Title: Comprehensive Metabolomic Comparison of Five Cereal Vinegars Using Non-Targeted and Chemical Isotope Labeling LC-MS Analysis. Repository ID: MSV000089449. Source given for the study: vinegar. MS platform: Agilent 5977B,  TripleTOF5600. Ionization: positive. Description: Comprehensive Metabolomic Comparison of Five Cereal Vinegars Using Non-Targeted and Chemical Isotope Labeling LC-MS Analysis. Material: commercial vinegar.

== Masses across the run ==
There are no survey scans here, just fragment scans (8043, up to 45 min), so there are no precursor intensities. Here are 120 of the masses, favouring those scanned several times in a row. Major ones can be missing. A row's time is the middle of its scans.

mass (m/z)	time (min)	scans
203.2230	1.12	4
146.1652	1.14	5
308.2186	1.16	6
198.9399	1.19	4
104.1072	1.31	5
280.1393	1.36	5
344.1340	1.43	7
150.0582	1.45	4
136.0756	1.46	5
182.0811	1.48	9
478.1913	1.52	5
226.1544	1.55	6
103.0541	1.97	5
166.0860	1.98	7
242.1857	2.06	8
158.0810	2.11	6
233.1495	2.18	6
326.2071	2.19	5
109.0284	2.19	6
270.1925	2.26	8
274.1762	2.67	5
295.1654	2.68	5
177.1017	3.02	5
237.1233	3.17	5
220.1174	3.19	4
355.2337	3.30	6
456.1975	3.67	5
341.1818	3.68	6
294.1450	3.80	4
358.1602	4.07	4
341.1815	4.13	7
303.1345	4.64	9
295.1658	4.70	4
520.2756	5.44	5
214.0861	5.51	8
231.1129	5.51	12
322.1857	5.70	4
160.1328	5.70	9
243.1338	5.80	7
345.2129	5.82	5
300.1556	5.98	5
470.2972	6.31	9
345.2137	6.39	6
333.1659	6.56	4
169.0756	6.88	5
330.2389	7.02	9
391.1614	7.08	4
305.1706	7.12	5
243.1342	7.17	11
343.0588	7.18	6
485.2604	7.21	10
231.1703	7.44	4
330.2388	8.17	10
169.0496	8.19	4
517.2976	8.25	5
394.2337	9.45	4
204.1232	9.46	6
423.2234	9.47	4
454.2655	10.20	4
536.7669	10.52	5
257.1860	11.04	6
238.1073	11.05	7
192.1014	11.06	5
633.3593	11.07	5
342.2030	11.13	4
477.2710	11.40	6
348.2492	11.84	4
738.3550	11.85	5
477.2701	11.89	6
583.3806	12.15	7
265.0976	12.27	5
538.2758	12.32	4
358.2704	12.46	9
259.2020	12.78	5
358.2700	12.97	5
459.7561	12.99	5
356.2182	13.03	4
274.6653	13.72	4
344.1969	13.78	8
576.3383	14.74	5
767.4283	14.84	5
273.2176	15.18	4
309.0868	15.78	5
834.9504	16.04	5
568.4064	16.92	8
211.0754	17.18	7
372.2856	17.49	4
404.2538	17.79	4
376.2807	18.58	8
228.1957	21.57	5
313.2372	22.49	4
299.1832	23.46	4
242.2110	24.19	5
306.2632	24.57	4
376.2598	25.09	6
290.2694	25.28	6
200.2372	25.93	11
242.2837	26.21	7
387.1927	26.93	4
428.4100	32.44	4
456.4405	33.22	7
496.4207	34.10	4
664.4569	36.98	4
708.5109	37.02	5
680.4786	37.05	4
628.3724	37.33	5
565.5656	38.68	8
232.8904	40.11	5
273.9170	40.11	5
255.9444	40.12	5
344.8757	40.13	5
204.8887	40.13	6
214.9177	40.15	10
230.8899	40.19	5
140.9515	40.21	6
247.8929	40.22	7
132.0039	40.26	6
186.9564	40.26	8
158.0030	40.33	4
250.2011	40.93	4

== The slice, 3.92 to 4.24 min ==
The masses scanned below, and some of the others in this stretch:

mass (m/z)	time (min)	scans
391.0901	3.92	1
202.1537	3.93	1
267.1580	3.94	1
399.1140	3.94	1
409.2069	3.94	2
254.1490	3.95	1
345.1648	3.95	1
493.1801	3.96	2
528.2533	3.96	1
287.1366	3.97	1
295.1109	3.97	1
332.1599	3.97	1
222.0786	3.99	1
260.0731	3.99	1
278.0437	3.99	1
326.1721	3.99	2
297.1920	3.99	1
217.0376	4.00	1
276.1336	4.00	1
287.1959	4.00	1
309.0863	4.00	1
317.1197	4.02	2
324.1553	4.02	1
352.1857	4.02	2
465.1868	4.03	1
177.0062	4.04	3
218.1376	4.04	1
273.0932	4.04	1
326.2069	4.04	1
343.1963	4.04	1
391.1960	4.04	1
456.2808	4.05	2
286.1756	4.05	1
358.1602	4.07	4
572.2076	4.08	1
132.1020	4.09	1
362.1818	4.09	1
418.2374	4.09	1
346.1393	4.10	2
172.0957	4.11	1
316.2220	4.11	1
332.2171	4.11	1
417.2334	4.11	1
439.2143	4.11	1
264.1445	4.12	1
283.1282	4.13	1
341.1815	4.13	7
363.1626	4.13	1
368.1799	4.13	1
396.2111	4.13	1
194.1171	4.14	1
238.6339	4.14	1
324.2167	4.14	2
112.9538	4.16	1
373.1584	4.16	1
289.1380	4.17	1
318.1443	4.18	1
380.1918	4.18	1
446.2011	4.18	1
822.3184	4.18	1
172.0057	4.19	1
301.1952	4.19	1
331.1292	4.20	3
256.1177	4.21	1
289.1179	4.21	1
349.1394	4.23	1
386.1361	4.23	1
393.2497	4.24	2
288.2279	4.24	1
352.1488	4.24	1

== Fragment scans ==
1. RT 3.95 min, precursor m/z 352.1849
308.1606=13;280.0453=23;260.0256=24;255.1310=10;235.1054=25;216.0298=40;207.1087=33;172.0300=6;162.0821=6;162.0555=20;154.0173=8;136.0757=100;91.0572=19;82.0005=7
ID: Best ion formula, uncertain: C17H26N3O5+. This scan alone may not settle the call.

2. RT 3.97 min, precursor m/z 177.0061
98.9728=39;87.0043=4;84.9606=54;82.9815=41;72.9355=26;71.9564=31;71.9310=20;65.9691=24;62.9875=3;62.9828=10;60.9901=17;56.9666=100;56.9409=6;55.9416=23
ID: Likely inorganic or metal-containing ion.

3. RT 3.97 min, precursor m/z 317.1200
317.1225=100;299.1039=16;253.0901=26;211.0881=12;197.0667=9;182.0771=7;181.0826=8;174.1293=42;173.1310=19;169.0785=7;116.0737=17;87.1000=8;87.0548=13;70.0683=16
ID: Best ion formula, uncertain: C12H22NaO8+. This ion alone may not settle the call.

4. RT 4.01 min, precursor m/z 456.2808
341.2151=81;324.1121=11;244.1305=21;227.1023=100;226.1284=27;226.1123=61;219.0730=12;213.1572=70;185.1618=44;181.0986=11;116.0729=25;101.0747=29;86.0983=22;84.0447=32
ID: Composition C21H38N5O6+; not identified further. This scan alone may not settle the call.

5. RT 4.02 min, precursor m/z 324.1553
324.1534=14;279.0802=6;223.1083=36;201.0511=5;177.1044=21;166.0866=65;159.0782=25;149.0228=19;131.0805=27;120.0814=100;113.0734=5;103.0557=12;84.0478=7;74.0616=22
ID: Best ion formula, uncertain: C15H22N3O5+. This spectrum alone may not be enough to confirm it.
Peak formulas, by exact mass: 120.0814 = C8H10N+; 149.0228 = C8H5O3+; 166.0866 = C9H12NO2+; 201.0511 = C7H9N2O5+; 223.1083 = C11H15N2O3+; 324.1534 = C15H22N3O5+ precursor
Ranked candidates for C15H21N3O5 [M+H]+: Ala-Ala-Tyr, CC(N)C(=O)NC(C)C(=O)NC(Cc1ccc(O)cc1)C(=O)O 0.33; other 0.67

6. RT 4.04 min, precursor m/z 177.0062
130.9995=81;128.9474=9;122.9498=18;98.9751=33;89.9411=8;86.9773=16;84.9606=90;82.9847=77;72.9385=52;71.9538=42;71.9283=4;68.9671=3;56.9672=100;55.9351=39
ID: Likely inorganic or metal-containing ion.

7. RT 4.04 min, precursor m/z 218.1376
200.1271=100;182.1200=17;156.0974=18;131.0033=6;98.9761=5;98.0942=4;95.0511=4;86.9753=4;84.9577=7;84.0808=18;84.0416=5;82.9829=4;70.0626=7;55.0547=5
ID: Composition C10H20NO4+; not identified further. This scan alone may not settle the call.

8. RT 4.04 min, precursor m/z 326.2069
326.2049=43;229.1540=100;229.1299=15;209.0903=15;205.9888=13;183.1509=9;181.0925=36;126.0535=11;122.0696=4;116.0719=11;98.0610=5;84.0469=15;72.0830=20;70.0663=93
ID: Composition C16H28N3O4+; not identified further. This scan alone may not settle the call.

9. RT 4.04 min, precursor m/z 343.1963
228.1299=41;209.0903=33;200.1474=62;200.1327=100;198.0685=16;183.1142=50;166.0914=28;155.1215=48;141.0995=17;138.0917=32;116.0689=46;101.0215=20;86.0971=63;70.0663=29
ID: Composition C15H27N4O5+; not identified further. This scan alone may not settle the call.

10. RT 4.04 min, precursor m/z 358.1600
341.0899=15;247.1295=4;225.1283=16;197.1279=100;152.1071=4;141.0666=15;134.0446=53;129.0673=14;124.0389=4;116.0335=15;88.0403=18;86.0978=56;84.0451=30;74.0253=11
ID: Ion C15H24N3O7+, likely [M+H]+ of C15H23N3O7; structure open.
Peak formulas, by exact mass: 84.0451 = C4H6NO+; 88.0403 = C3H6NO2+; 116.0335 = C4H6NO3+; 134.0446 = C4H8NO4+; 141.0666 = C6H9N2O2+; 152.1071 = C9H14NO+; 197.1279 = C10H17N2O2+
Ranked candidates: CC(C)CC(NC(=O)C1CCC(=O)N1)C(=O)NC(CC(=O)O)C(=O)O as [M+H]+ (in silico) 0.16; Glu-Leu-Asp, CC(C)CC(NC(=O)C(N)CCC(=O)O)C(=O)NC(CC(=O)O)C(=O)O as [M+H-H2O]+ 0.04; other 0.80

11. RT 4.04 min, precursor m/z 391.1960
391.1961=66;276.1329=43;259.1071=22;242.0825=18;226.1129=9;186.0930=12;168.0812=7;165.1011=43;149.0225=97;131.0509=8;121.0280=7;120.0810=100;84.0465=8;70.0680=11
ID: [M+H]+ of C19H26N4O5; a weak lead is Phe-Gln-Pro, NC(=O)CCC(NC(=O)C(N)Cc1ccccc1)C(=O)N1CCCC1C(=O)O or something close to it. Likely class: Carboxylic acids and derivatives.
Peak formulas, by exact mass: 120.0810 = C8H10N+; 121.0280 = C7H5O2+; 168.0812 = C12H10N+; 242.0825 = C14H12NO3+; 259.1071 = C14H15N2O3+; 391.1961 = C19H27N4O5+ precursor

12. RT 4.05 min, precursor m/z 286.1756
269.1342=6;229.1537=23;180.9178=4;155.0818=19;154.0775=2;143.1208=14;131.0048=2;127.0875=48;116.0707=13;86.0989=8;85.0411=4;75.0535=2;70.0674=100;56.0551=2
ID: Best ion formula, uncertain: C13H24N3O4+. This spectrum alone may not be enough to confirm it. Much of the strong signal is not assigned to this ion.

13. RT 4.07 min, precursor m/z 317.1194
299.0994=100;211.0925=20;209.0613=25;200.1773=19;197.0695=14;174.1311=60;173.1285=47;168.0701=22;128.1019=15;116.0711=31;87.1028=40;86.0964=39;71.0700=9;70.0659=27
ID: By mass alone: 116.0711 C5H10NO2+, 86.0964 C5H12N+, 70.0659 C4H8N+. Commonly read as 86.0964 (leucine or isoleucine immonium), 70.0659 (proline immonium), though other structures fit. Formula: undetermined. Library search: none.

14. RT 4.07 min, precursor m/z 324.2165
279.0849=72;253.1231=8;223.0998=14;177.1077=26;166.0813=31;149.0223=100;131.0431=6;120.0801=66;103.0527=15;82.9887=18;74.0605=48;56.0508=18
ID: Best ion formula, uncertain: C18H30NO4+.

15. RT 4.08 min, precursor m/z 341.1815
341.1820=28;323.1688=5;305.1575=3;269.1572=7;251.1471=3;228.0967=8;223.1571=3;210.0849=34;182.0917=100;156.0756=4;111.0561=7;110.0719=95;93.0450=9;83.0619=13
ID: By mass alone: 111.0561 C5H7N2O+, 93.0450 C5H5N2+. Formula: undetermined. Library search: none.

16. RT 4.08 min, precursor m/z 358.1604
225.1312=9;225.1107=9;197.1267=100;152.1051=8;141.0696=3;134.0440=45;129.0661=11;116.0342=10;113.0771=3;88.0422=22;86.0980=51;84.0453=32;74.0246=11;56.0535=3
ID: Composition C15H24N3O7+; not identified further. This scan alone may not settle the call.

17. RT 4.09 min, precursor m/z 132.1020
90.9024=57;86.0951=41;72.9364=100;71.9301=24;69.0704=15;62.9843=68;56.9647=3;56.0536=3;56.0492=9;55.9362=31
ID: Composition C6H14NO2+; not identified further. May be an in-source fragment. Much of the strong signal is not assigned to this ion.

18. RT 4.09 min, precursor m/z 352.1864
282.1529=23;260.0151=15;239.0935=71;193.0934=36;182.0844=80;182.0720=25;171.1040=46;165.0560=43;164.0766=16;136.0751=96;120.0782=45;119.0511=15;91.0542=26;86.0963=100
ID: By mass alone: 91.0542 C7H7+, 86.0963 C5H12N+. Commonly read as 91.0542 (benzyl or tropylium), 86.0963 (leucine or isoleucine immonium), though other structures fit. Ranked ion formulas (unconfirmed): C17H26N3O5+ 0.22. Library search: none.

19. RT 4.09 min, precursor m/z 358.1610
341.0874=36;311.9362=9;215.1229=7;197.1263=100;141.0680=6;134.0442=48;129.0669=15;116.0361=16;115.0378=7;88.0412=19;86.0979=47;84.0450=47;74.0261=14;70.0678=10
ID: Composition C15H24N3O7+; not identified further. This scan alone may not settle the call.

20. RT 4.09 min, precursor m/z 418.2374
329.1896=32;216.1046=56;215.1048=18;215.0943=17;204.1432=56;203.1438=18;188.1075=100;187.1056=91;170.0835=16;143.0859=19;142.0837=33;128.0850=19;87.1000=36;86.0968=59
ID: By mass alone: 143.0859 C11H11+, 86.0968 C5H12N+. Commonly read as 86.0968 (leucine or isoleucine immonium), though other structures fit. Formula: undetermined. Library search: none.

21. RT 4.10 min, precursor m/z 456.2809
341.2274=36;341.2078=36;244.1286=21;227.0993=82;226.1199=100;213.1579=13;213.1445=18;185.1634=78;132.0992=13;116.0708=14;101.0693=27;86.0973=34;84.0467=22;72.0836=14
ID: Ion C21H38N5O6+, likely [M+H]+ of C21H37N5O6; structure open. Likely class: Carboxylic acids and derivatives.
Peak formulas, by exact mass: 86.0973 = C5H12N+; 116.0708 = C5H10NO2+; 226.1199 = C10H16N3O3+; 227.0993 = C5H15N4O6+; 244.1286 = C10H18N3O4+; 341.2078 = C17H29N2O5+

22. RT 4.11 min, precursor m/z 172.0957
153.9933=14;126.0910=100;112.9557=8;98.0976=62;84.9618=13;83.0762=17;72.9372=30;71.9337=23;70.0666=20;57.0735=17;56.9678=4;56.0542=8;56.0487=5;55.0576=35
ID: Composition C8H14NO3+; not identified further. This scan alone may not settle the call. Much of the strong signal is not assigned to this ion.

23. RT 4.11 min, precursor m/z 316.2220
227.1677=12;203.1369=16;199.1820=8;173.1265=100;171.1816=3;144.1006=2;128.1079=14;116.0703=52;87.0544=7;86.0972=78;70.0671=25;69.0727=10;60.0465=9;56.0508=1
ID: Best ion formula, uncertain: C15H30N3O4+. This spectrum alone may not be enough to confirm it. Much of the strong signal is not assigned to this ion.

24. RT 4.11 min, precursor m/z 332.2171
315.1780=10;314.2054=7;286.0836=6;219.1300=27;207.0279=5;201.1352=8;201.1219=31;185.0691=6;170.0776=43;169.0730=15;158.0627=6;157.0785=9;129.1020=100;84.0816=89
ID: Ranked ion formulas (unconfirmed): C15H30N3O5+ 0.71. Top candidate: [M+H]+ of C15H29N3O5. If C15H30N3O5+: assigned ions: 170.0776 C3H12N3O5+, 129.1020 C6H13N2O+, 84.0816 C5H10N+. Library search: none.

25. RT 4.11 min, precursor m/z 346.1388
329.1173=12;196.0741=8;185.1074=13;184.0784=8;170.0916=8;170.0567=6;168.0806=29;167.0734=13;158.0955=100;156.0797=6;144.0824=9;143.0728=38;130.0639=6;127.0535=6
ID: Best ion formula, uncertain: C15H21N3NaO5+. This ion alone may not settle the call.

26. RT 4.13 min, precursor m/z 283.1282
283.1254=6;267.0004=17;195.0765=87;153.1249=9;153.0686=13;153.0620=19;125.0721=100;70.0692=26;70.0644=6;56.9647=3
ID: Best ion formula, uncertain: C13H19N2O5+. This scan alone may not settle the call.
Peak formulas, by exact mass: 70.0644 = C4H8N+; 125.0721 = C6H9N2O+; 195.0765 = C9H11N2O3+

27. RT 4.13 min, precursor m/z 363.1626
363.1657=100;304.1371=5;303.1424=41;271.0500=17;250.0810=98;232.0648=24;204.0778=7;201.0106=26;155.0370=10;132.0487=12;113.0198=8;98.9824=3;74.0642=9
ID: Ion C15H24N4NaO5+, likely [M+Na]+ of C15H24N4O5; structure open. This ion alone may not settle the call.
Peak formulas, by exact mass: 250.0810 = C9H13N3NaO4+; 303.1424 = C13H20N4NaO3+; 363.1657 = C15H24N4NaO5+ precursor

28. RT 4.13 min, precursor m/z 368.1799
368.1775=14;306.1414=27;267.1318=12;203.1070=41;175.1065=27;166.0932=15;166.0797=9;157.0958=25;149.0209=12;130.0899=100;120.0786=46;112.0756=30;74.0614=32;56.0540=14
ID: Formula: undetermined. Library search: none.

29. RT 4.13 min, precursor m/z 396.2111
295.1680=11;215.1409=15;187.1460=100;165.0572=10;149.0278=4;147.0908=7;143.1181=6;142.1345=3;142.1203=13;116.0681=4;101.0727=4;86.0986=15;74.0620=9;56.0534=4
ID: Ion C17H31N3NaO6+, likely [M+Na]+ of C17H31N3O6; structure open. This ion alone may not settle the call.
Peak formulas, by exact mass: 143.1181 = C7H15N2O+; 165.0572 = C12H7N+•; 215.1409 = C13H20NaO+

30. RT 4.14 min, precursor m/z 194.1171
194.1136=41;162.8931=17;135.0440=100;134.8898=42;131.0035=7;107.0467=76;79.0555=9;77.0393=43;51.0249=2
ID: Best ion formula, uncertain: C11H16NO2+. This spectrum alone may not be enough to confirm it.
Peak formulas, by exact mass: 77.0393 = C6H5+; 135.0440 = C8H7O2+

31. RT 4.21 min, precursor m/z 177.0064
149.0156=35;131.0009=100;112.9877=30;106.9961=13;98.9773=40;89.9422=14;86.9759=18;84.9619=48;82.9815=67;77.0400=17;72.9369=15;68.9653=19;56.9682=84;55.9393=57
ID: Likely inorganic or metal-containing ion.

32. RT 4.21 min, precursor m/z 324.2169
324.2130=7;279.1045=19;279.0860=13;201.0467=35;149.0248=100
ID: Best ion formula, uncertain: C18H30NO4+.

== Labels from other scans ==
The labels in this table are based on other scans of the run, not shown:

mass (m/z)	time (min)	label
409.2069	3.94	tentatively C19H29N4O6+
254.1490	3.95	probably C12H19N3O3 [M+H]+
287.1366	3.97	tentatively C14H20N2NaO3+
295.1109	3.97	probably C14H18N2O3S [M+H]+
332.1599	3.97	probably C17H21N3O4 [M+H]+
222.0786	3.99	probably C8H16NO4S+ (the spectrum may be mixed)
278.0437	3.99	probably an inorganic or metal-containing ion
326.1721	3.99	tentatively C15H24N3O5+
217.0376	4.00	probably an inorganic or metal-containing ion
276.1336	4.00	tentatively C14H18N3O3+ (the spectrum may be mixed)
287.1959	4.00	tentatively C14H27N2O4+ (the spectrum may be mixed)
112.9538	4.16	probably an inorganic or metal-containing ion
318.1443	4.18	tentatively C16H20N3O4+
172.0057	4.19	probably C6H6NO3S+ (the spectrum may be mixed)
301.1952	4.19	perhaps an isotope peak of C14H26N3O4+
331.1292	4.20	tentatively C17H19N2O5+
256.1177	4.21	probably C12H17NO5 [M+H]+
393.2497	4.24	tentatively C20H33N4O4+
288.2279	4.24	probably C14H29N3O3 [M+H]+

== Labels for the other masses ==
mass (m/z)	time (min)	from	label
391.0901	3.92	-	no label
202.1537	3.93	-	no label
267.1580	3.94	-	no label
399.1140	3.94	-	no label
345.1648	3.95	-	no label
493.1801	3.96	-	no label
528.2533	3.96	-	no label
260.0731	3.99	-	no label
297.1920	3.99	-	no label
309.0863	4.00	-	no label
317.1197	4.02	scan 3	tentatively C12H22NaO8+
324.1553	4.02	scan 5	tentatively C15H22N3O5+
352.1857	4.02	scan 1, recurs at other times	tentatively C17H26N3O5+ (perhaps background, or a peak's tail)
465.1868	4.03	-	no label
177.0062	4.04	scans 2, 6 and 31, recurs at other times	probably an inorganic or metal-containing ion (perhaps background, or a peak's tail)
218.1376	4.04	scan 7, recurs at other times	probably C10H20NO4+ (perhaps background, or a peak's tail)
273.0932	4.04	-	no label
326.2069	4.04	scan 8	probably C16H28N3O4+
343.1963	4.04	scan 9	probably C15H27N4O5+
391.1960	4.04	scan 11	tentatively Phe-Gln-Pro or an isomer, C19H26N4O5 [M+H]+
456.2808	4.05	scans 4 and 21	probably C21H37N5O6 [M+H]+
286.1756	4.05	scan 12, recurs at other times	tentatively C13H24N3O4+ (the spectrum may be mixed) (perhaps background, or a peak's tail)
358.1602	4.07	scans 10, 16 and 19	probably C15H23N3O7 [M+H]+
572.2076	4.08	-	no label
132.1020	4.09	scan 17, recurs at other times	probably C6H14NO2+ (the spectrum may be mixed) (perhaps background, or a peak's tail)
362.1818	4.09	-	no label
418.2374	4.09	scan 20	no label
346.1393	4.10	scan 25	tentatively C15H21N3NaO5+
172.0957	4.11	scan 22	probably C8H14NO3+ (the spectrum may be mixed)
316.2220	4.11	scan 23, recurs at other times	tentatively C15H30N3O4+ (the spectrum may be mixed) (perhaps background, or a peak's tail)
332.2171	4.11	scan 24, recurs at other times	no label (perhaps background, or a peak's tail)
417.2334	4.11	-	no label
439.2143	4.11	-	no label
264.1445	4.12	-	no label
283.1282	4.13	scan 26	tentatively C13H19N2O5+
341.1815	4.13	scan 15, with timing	probably [M+H]+ of the molecule that gives 363.1626 (C15H24N4O5)
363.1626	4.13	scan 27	probably C15H24N4O5 [M+Na]+
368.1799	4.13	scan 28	no label
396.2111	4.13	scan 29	probably C17H31N3O6 [M+Na]+
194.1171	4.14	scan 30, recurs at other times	tentatively C11H16NO2+ (perhaps background, or a peak's tail)
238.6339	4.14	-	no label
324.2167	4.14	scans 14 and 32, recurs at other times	tentatively C18H30NO4+ (perhaps background, or a peak's tail)
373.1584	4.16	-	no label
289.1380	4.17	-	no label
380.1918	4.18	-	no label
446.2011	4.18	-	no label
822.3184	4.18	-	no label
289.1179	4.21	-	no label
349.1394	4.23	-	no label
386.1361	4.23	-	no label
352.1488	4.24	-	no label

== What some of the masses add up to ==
- At 4.13 min, 2 masses probably come from one molecule, C15H24N4O5: 363.1626 [M+Na]+ and 341.1815 [M+H]+.